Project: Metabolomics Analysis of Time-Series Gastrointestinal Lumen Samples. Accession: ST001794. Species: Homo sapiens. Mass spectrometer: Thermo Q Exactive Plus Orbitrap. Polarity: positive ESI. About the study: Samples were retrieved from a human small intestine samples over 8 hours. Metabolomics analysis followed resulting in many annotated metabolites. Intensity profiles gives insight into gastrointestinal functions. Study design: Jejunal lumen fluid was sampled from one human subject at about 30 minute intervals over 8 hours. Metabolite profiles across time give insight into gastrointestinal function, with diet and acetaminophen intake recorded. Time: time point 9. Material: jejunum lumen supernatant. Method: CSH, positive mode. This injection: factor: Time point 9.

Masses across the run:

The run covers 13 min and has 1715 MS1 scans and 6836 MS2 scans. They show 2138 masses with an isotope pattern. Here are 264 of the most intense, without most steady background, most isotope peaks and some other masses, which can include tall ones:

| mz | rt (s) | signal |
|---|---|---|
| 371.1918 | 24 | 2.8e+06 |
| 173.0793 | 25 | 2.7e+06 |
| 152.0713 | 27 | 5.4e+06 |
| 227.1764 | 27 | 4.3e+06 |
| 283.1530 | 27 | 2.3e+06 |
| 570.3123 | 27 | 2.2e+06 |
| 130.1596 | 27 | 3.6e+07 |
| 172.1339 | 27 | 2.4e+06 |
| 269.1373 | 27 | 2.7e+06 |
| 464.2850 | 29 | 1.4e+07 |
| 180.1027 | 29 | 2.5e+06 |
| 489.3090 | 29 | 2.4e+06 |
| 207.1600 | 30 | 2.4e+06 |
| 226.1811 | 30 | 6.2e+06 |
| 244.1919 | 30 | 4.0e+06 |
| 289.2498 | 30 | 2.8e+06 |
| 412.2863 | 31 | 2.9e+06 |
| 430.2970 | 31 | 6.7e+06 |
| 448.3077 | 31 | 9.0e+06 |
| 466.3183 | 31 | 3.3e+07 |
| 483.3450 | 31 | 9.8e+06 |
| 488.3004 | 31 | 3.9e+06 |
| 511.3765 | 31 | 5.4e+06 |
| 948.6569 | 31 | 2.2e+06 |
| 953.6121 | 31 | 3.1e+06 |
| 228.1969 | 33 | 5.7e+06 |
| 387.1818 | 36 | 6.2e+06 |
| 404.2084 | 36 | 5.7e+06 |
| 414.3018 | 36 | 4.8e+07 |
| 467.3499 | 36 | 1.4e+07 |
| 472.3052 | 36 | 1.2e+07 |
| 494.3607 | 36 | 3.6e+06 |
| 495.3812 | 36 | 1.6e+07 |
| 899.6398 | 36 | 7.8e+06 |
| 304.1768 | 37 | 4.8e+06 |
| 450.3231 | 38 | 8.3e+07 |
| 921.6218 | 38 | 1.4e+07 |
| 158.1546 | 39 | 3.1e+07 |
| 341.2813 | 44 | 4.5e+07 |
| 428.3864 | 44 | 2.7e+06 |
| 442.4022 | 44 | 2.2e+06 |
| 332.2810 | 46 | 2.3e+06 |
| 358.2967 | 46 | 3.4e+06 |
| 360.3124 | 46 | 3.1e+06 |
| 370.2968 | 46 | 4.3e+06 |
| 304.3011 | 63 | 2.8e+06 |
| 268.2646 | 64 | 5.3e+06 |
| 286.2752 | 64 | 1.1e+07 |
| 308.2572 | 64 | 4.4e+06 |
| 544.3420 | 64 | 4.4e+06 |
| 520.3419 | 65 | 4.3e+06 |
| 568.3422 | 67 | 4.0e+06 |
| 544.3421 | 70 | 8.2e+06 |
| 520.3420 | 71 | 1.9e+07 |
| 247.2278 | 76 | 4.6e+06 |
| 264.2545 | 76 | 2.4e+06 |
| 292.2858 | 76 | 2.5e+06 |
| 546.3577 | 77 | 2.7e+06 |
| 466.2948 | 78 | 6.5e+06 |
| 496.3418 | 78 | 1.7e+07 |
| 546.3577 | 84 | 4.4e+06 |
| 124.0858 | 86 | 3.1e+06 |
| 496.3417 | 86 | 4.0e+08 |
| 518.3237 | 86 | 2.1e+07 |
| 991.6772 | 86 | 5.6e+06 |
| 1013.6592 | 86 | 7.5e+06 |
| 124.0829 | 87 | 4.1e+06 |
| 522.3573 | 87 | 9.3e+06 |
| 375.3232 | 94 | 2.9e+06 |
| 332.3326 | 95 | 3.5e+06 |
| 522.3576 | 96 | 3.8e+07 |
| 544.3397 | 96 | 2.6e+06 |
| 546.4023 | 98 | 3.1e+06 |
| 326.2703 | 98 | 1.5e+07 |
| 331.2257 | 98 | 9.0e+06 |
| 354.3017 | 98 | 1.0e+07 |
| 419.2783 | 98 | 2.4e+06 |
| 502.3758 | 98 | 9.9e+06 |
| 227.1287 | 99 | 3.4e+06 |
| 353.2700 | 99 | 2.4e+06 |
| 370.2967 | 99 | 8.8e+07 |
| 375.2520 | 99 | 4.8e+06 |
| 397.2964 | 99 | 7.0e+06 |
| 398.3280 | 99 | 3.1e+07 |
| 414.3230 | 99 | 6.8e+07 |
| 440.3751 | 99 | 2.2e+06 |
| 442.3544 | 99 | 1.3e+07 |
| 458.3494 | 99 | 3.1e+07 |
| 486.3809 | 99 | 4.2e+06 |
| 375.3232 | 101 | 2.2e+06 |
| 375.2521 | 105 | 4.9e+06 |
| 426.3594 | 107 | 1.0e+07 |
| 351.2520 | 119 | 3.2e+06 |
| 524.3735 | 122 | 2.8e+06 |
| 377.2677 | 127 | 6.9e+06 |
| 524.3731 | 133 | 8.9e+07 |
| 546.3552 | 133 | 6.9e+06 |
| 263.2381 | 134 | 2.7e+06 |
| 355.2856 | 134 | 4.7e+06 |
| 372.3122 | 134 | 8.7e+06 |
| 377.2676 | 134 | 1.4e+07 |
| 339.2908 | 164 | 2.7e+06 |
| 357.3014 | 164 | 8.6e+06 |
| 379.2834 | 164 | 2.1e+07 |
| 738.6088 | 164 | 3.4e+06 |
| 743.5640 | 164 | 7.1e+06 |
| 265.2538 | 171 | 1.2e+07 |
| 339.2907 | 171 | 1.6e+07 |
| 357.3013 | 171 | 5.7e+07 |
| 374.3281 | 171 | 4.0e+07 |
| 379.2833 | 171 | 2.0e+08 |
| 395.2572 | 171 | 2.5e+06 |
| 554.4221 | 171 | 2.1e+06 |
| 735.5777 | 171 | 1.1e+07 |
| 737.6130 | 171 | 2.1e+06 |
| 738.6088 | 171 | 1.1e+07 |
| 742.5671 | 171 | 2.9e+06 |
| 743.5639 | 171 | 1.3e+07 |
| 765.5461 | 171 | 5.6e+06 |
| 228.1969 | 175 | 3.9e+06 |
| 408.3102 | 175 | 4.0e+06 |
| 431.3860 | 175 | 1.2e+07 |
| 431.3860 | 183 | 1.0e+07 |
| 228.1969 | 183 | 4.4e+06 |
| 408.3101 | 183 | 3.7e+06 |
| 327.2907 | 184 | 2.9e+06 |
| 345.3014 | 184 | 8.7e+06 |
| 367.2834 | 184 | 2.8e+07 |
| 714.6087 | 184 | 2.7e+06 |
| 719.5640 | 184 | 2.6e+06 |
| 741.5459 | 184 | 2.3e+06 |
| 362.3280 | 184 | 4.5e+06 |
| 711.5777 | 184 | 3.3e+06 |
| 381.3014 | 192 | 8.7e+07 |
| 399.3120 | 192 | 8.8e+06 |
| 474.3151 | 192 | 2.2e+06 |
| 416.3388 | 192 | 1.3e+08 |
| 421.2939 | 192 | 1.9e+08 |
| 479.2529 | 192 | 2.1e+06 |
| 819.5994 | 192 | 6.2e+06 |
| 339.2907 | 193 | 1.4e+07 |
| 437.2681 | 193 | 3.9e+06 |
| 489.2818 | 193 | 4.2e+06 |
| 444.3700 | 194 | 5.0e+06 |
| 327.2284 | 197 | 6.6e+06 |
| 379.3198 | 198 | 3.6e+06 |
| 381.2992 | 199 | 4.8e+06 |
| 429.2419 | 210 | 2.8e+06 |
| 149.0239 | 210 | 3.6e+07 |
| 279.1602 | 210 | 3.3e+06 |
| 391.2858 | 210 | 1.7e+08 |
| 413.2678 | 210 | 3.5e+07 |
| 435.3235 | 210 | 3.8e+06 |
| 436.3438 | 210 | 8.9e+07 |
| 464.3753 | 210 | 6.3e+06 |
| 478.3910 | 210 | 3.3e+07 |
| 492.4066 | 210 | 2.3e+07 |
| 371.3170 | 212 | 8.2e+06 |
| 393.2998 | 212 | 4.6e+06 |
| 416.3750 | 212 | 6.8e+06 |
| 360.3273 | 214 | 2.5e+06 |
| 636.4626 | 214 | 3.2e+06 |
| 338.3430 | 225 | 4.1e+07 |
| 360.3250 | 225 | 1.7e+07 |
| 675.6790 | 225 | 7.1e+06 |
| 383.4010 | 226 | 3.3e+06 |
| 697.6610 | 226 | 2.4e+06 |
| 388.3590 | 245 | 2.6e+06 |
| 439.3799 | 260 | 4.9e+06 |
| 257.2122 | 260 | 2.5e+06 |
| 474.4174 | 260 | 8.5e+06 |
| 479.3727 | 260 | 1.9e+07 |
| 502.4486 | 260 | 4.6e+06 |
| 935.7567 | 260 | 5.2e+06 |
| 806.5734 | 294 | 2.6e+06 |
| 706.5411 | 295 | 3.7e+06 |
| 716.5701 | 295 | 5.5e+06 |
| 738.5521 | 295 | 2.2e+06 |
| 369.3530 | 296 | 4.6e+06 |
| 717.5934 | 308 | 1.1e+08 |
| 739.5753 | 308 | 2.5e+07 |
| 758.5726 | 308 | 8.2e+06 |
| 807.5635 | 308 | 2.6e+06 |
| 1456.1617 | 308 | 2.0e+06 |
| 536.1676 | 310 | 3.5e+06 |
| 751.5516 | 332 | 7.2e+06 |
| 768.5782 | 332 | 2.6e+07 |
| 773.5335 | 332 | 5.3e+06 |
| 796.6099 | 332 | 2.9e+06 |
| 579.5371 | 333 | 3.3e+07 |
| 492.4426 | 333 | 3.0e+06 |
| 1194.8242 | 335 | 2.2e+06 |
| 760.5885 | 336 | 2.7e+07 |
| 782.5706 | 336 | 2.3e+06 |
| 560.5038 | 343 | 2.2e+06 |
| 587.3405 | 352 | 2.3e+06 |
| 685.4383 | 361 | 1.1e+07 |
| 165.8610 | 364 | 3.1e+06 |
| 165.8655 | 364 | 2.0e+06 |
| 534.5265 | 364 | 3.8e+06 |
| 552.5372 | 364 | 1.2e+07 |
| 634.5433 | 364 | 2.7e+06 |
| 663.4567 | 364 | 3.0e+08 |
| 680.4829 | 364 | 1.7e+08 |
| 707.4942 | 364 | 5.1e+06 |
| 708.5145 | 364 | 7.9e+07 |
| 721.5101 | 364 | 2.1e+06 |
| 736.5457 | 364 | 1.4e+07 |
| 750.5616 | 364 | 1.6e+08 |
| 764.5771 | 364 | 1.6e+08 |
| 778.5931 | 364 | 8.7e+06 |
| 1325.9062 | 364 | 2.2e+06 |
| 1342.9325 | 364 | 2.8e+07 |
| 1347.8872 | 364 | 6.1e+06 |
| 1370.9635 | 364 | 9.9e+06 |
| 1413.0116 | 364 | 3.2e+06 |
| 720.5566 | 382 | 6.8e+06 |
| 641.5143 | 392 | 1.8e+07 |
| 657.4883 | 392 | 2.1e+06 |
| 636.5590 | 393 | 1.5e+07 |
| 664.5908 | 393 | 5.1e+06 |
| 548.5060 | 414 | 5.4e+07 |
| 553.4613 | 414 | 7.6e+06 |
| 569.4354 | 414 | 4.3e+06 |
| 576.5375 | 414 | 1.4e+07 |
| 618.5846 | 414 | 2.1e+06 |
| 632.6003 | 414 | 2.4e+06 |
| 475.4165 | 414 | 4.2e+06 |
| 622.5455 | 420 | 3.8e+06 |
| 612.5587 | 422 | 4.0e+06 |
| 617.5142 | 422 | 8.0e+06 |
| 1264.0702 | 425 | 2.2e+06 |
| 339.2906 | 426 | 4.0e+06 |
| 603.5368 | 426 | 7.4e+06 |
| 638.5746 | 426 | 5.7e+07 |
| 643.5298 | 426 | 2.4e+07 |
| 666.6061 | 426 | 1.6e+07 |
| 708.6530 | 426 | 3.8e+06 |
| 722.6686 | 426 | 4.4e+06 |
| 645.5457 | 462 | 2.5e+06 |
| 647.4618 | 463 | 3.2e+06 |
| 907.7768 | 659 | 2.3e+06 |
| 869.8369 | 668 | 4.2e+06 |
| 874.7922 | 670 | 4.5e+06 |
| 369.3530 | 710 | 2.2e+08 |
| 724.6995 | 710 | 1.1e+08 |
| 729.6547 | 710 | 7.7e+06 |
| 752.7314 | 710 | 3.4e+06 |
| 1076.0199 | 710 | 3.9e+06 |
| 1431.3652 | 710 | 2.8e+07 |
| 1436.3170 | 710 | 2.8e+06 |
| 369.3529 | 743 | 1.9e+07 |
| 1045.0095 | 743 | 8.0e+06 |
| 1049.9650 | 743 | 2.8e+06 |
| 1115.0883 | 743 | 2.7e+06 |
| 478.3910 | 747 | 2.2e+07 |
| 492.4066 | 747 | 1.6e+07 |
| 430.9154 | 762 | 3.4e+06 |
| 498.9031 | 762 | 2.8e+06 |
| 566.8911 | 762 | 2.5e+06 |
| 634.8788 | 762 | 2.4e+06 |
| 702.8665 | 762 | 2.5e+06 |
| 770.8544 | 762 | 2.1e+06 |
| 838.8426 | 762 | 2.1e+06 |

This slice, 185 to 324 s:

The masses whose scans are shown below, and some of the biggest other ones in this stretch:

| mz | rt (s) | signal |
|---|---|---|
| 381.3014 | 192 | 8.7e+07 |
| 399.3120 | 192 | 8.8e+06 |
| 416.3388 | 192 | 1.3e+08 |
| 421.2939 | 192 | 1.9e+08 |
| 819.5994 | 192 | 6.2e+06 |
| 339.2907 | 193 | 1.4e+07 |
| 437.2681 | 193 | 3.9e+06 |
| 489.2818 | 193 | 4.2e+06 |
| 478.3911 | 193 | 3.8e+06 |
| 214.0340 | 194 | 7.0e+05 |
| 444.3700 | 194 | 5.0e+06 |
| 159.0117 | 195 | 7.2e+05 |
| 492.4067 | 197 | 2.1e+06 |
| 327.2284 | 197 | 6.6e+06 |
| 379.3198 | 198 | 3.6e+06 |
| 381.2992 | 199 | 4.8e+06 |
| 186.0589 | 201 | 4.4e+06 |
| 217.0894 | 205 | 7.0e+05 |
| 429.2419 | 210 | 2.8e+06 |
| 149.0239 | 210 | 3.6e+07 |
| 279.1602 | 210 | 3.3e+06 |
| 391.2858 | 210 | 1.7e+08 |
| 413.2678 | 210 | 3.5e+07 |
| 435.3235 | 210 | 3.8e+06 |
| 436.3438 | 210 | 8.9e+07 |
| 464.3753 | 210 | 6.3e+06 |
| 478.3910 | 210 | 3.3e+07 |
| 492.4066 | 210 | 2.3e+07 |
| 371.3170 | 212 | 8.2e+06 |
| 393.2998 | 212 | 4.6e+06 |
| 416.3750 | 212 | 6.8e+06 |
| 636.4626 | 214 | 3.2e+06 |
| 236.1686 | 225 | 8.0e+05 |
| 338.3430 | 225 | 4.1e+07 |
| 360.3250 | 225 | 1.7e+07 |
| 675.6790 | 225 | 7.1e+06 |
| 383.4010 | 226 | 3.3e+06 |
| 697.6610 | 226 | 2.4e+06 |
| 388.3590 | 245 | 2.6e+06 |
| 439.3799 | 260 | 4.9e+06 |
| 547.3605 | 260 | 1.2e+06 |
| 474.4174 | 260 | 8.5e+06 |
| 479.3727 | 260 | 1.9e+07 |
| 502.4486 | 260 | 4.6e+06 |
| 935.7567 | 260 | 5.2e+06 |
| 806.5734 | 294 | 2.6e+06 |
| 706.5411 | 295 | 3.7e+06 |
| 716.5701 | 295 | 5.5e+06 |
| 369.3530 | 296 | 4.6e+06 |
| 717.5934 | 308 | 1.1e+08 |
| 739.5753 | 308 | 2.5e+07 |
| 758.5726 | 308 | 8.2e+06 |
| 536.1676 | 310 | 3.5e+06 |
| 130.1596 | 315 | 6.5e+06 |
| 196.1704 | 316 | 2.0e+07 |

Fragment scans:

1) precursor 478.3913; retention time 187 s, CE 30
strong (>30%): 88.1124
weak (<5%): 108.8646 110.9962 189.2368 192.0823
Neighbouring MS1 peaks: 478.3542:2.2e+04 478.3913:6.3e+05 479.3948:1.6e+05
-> Best ion formula, uncertain: C29H52NO4+. Estimated probability 0.83. Class: Steroids and steroid derivatives.
Peak assignments: 88.1124 = C5H14N+

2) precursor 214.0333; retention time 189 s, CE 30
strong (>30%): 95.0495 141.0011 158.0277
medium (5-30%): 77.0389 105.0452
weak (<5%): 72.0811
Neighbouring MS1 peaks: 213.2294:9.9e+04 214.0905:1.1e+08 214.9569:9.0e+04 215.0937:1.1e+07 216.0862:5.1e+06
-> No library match. No confident formula. The spectrum may be mixed.

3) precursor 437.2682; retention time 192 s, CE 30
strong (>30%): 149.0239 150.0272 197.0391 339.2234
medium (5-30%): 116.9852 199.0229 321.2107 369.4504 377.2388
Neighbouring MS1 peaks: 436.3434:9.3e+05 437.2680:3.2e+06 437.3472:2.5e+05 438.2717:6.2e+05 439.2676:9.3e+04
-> Ion formula C23H42KO5+; adduct and structure open. This ion alone may not settle the call. Some main peaks are unassigned, so the spectrum may be mixed.

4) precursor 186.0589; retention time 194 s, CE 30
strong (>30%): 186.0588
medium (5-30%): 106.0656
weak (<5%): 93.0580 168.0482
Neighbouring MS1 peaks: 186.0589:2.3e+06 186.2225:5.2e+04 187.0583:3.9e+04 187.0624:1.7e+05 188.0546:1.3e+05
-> Best ion formula, uncertain: C8H12NO2S+. This spectrum alone may not be enough to confirm it. Estimated probability 0.73.
Peak assignments: 186.0588 = precursor; 168.0482 = C8H10NOS+; 106.0656 = C7H8N+; 93.0580 = C6H7N+•

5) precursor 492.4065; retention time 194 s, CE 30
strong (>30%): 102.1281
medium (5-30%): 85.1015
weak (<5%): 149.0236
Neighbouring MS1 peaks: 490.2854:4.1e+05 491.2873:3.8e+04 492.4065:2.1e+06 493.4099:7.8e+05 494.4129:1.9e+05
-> Best ion formula, uncertain: C30H54NO4+. Estimated probability 0.81.
Peak assignments: 85.1015 = C6H13+

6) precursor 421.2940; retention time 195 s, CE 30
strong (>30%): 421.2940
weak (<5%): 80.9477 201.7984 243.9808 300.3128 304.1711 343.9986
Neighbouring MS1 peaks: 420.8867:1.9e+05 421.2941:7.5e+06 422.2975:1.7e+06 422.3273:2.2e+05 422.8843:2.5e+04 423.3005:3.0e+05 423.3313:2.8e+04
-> Appears at about the same time as scan 3, and together they fit one molecule, C23H42O5, as [M+K]+ there and [M+Na]+ here. That would make the ion C23H42NaO5+.

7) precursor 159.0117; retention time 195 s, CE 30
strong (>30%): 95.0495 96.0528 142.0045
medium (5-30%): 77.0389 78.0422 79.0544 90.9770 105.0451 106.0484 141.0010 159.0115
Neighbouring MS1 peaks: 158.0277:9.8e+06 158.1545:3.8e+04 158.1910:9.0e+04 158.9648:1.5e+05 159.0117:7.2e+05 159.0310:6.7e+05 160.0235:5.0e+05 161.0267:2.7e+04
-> Ion formula C6H7O3S+; adduct and structure open. Some main peaks are unassigned, so the spectrum may be mixed. The spectrum may be mixed.

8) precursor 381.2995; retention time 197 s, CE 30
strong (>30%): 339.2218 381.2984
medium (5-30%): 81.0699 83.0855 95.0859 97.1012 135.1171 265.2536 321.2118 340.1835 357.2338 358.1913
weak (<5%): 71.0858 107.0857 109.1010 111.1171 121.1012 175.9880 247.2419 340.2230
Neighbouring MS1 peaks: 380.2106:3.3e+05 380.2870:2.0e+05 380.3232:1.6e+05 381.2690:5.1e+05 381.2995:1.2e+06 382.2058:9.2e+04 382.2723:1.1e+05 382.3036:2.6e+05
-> Ion formula C21H42NaO4+; adduct and structure open. Some main peaks are unassigned, so the spectrum may be mixed.

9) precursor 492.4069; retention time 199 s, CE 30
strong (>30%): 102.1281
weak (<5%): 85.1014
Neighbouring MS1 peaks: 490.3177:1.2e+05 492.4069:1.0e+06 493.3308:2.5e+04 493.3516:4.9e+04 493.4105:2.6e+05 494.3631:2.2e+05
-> Best ion formula, uncertain: C30H54NO4+. Estimated probability 0.72.
Peak assignments: 102.1281 = C6H16N+; 85.1014 = C6H13+

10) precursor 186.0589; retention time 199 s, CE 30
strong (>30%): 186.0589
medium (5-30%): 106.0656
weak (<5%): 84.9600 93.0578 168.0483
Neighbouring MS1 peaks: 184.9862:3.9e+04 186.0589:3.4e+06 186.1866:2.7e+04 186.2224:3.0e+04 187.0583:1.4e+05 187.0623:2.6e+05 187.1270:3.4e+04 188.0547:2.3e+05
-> Best ion formula, uncertain: C8H12NO2S+. This spectrum alone may not be enough to confirm it. Estimated probability 0.74.
Peak assignments: 186.0589 = precursor; 168.0483 = C8H10NOS+; 106.0656 = C7H8N+; 93.0578 = C6H7N+•

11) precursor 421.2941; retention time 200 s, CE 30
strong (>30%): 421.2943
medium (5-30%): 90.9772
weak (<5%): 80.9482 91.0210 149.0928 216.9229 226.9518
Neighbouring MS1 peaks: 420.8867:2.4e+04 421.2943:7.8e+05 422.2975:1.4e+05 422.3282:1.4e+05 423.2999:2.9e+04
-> Appears at about the same time as scan 3, and together they fit one molecule, C23H42O5, as [M+K]+ there and [M+Na]+ here. The ion is then C23H42NaO5+.

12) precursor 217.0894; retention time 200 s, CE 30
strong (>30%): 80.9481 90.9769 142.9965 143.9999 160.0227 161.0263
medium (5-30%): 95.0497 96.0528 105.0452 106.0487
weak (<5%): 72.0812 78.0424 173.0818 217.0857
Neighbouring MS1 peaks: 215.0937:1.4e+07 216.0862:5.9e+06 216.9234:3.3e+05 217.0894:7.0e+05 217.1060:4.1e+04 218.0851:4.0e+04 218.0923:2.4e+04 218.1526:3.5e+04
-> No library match. No confident formula. Mass differences fit C4H8 to 161.0263. Small ions: 95.0497 C6H7O+.

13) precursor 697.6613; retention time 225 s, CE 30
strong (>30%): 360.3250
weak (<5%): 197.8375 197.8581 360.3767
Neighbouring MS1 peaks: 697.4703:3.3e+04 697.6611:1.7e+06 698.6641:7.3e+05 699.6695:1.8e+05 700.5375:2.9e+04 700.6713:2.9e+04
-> Best ion formula, uncertain: C44H86N2NaO2+. Estimated probability 0.66.
Peak assignments: 360.3250 = C22H43NNaO+

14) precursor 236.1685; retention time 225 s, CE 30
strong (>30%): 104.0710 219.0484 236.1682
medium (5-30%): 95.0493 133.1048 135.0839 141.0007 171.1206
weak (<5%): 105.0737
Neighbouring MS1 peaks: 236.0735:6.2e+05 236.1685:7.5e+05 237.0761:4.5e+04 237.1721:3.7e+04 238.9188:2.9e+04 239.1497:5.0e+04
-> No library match. No confident formula. Small ions: 104.0710 C4H10NO2+.

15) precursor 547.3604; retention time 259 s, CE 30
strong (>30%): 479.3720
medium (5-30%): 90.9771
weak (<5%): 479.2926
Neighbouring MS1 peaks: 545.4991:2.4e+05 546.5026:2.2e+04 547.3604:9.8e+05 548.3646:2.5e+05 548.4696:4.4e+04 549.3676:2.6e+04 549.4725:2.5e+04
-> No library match. Tentative formulas, best first: C27H51N2O9+, score 0.13.

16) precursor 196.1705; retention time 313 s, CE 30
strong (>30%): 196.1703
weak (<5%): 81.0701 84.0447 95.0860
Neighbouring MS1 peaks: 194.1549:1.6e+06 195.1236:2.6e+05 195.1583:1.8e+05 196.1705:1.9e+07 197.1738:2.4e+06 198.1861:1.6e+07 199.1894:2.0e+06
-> Ion formula C12H22NO+; adduct and structure open. Estimated probability 1.00.
Peak assignments: 196.1703 = precursor; 95.0860 = C7H11+; 84.0447 = C4H6NO+; 81.0701 = C6H9+

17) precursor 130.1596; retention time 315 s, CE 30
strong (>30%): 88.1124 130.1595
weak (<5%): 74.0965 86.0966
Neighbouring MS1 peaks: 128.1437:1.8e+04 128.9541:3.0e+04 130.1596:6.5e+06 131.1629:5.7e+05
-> Ion formula C8H20N+; adduct and structure open. Estimated probability 1.00. Class: Organonitrogen compounds.
Peak assignments: 130.1595 = precursor; 88.1124 = C5H14N+; 74.0965 = C4H12N+

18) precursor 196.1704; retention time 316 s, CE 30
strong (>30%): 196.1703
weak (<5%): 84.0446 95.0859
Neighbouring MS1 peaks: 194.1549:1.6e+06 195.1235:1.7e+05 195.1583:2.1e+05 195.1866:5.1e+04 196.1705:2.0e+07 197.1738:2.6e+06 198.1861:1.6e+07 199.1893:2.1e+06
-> Ion formula C12H22NO+; adduct and structure open. Estimated probability 0.99.
Peak assignments: 196.1703 = precursor; 95.0859 = C7H11+; 84.0446 = C4H6NO+

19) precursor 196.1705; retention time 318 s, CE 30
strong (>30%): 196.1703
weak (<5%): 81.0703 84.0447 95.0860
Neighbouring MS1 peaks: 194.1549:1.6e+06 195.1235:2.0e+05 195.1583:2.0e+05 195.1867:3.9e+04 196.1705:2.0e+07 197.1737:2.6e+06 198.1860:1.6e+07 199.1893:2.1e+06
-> Ion formula C12H22NO+; adduct and structure open. Estimated probability 1.00.
Peak assignments: 196.1703 = precursor; 95.0860 = C7H11+; 84.0447 = C4H6NO+; 81.0703 = C6H9+

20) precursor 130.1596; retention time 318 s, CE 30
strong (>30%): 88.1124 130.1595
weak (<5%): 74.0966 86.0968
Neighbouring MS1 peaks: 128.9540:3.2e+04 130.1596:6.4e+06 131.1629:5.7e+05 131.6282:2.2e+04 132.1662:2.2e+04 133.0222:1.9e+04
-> Ion formula C8H20N+; adduct and structure open. Estimated probability 1.00. Class: Organonitrogen compounds.
Peak assignments: 130.1595 = precursor; 88.1124 = C5H14N+; 74.0966 = C4H12N+

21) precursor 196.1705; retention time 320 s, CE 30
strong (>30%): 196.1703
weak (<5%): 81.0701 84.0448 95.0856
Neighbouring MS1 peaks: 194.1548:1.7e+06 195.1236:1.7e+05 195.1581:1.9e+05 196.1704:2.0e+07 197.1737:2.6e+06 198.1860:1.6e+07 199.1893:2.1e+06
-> Ion formula C12H22NO+; adduct and structure open. Estimated probability 1.00.
Peak assignments: 196.1703 = precursor; 95.0856 = C7H11+; 84.0448 = C4H6NO+; 81.0701 = C6H9+

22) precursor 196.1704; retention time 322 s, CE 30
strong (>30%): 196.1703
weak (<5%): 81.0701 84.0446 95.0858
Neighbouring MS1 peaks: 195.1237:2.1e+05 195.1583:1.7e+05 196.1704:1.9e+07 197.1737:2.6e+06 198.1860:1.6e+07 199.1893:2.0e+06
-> Ion formula C12H22NO+; adduct and structure open. Estimated probability 1.00.
Peak assignments: 196.1703 = precursor; 95.0858 = C7H11+; 84.0446 = C4H6NO+; 81.0701 = C6H9+

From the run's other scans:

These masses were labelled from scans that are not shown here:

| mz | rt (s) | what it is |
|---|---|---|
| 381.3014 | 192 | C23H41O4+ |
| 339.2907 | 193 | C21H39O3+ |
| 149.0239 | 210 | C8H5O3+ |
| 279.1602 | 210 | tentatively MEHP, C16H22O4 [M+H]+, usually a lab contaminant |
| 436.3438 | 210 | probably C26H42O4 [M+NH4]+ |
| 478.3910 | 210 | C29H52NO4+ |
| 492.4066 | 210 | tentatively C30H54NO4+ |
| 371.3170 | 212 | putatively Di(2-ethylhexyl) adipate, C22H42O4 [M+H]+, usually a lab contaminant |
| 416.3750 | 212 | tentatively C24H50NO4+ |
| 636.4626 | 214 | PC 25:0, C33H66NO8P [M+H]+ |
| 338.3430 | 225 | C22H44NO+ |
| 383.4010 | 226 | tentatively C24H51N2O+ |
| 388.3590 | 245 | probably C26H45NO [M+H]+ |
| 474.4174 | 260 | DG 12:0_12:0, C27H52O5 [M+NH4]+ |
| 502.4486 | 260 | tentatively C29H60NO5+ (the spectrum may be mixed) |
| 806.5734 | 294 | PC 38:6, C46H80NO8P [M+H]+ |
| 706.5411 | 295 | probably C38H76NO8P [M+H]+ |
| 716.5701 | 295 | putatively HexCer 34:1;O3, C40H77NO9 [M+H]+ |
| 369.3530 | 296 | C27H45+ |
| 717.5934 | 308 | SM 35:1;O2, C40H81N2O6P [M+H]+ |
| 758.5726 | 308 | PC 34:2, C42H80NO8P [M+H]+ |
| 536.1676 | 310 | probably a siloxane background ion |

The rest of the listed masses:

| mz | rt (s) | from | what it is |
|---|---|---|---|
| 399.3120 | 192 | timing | probably [M+H]+ of the molecule that gives 421.2939 (C23H42O5) |
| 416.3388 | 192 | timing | probably [M+NH4]+ of the molecule that gives 421.2939 (C23H42O5) |
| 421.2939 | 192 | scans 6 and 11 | probably C23H42NaO5+, which with 399.3120, 416.3388, 437.2681 and 819.5994 fits [M+Na]+ of C23H42O5 |
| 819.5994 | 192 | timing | probably [2M+Na]+ of the molecule that gives 421.2939 (C23H42O5) |
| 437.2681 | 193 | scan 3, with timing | probably [M+K]+ of the molecule that gives 421.2939 (C23H42O5) |
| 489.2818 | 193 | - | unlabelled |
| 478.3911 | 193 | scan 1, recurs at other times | tentatively C29H52NO4+ (perhaps background, or a peak's tail) |
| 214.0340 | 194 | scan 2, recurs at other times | unlabelled (perhaps background, or a peak's tail) |
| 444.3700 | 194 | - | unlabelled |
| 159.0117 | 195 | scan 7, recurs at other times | probably C6H7O3S+ (the spectrum may be mixed) (perhaps background, or a peak's tail) |
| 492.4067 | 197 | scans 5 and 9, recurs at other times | tentatively C30H54NO4+ (perhaps background, or a peak's tail) |
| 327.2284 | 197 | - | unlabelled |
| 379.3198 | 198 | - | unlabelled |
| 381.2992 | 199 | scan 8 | probably C21H42NaO4+ (the spectrum may be mixed) |
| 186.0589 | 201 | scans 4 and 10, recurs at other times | tentatively C8H12NO2S+ (perhaps background, or a peak's tail) |
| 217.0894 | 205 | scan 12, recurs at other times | unlabelled (perhaps background, or a peak's tail) |
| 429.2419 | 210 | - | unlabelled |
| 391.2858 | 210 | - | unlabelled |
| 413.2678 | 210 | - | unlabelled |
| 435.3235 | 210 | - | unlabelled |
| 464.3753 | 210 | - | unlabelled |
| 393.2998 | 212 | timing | probably [M+Na]+ of the molecule that gives 371.3170 (putatively Di(2-ethylhexyl) adipate), usually a lab contaminant |
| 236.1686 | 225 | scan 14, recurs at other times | unlabelled (perhaps background, or a peak's tail) |
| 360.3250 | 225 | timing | probably [M+Na]+ of the molecule that gives 338.3430 (C22H43NO) |
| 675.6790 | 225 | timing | probably [2M+H]+ of the molecule that gives 338.3430 (C22H43NO) |
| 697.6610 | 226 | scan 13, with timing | probably [2M+Na]+ of the molecule that gives 338.3430 (C22H43NO) |
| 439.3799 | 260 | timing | probably [M+H-H2O]+ of the molecule that gives 474.4174 (DG 12:0_12:0) |
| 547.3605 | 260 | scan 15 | unlabelled |
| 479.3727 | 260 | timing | probably [M+Na]+ of the molecule that gives 474.4174 (DG 12:0_12:0) |
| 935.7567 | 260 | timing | probably [2M+Na]+ of the molecule that gives 474.4174 (DG 12:0_12:0) |
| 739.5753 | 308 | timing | probably [M+Na]+ of the molecule that gives 717.5934 (SM 35:1;O2) |
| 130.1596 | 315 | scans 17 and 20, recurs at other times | C8H20N+ (perhaps background, or a peak's tail) |
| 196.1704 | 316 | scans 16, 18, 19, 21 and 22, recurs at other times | C12H22NO+ (perhaps background, or a peak's tail) |

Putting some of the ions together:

- At 192 s, 5 masses probably come from one molecule, C23H42O5: 421.2939 [M+Na]+, 399.3120 [M+H]+, 416.3388 [M+NH4]+, 437.2681 [M+K]+ and 819.5994 [2M+Na]+.
- At 212 s, 2 masses probably come from one molecule, putatively Di(2-ethylhexyl) adipate (C22H42O4), usually a lab contaminant: 371.3170 [M+H]+ and 393.2998 [M+Na]+.
- At 225 s, 4 masses probably come from one molecule, C22H43NO: 338.3430 [M+H]+, 360.3250 [M+Na]+, 675.6790 [2M+H]+ and 697.6610 [2M+Na]+.
- At 260 s, 4 masses probably come from one molecule, DG 12:0_12:0 (C27H52O5): 474.4174 [M+NH4]+, 479.3727 [M+Na]+, 439.3799 [M+H-H2O]+ and 935.7567 [2M+Na]+.
- At 308 s, 2 masses probably come from one molecule, SM 35:1;O2 (C40H81N2O6P): 717.5934 [M+H]+ and 739.5753 [M+Na]+.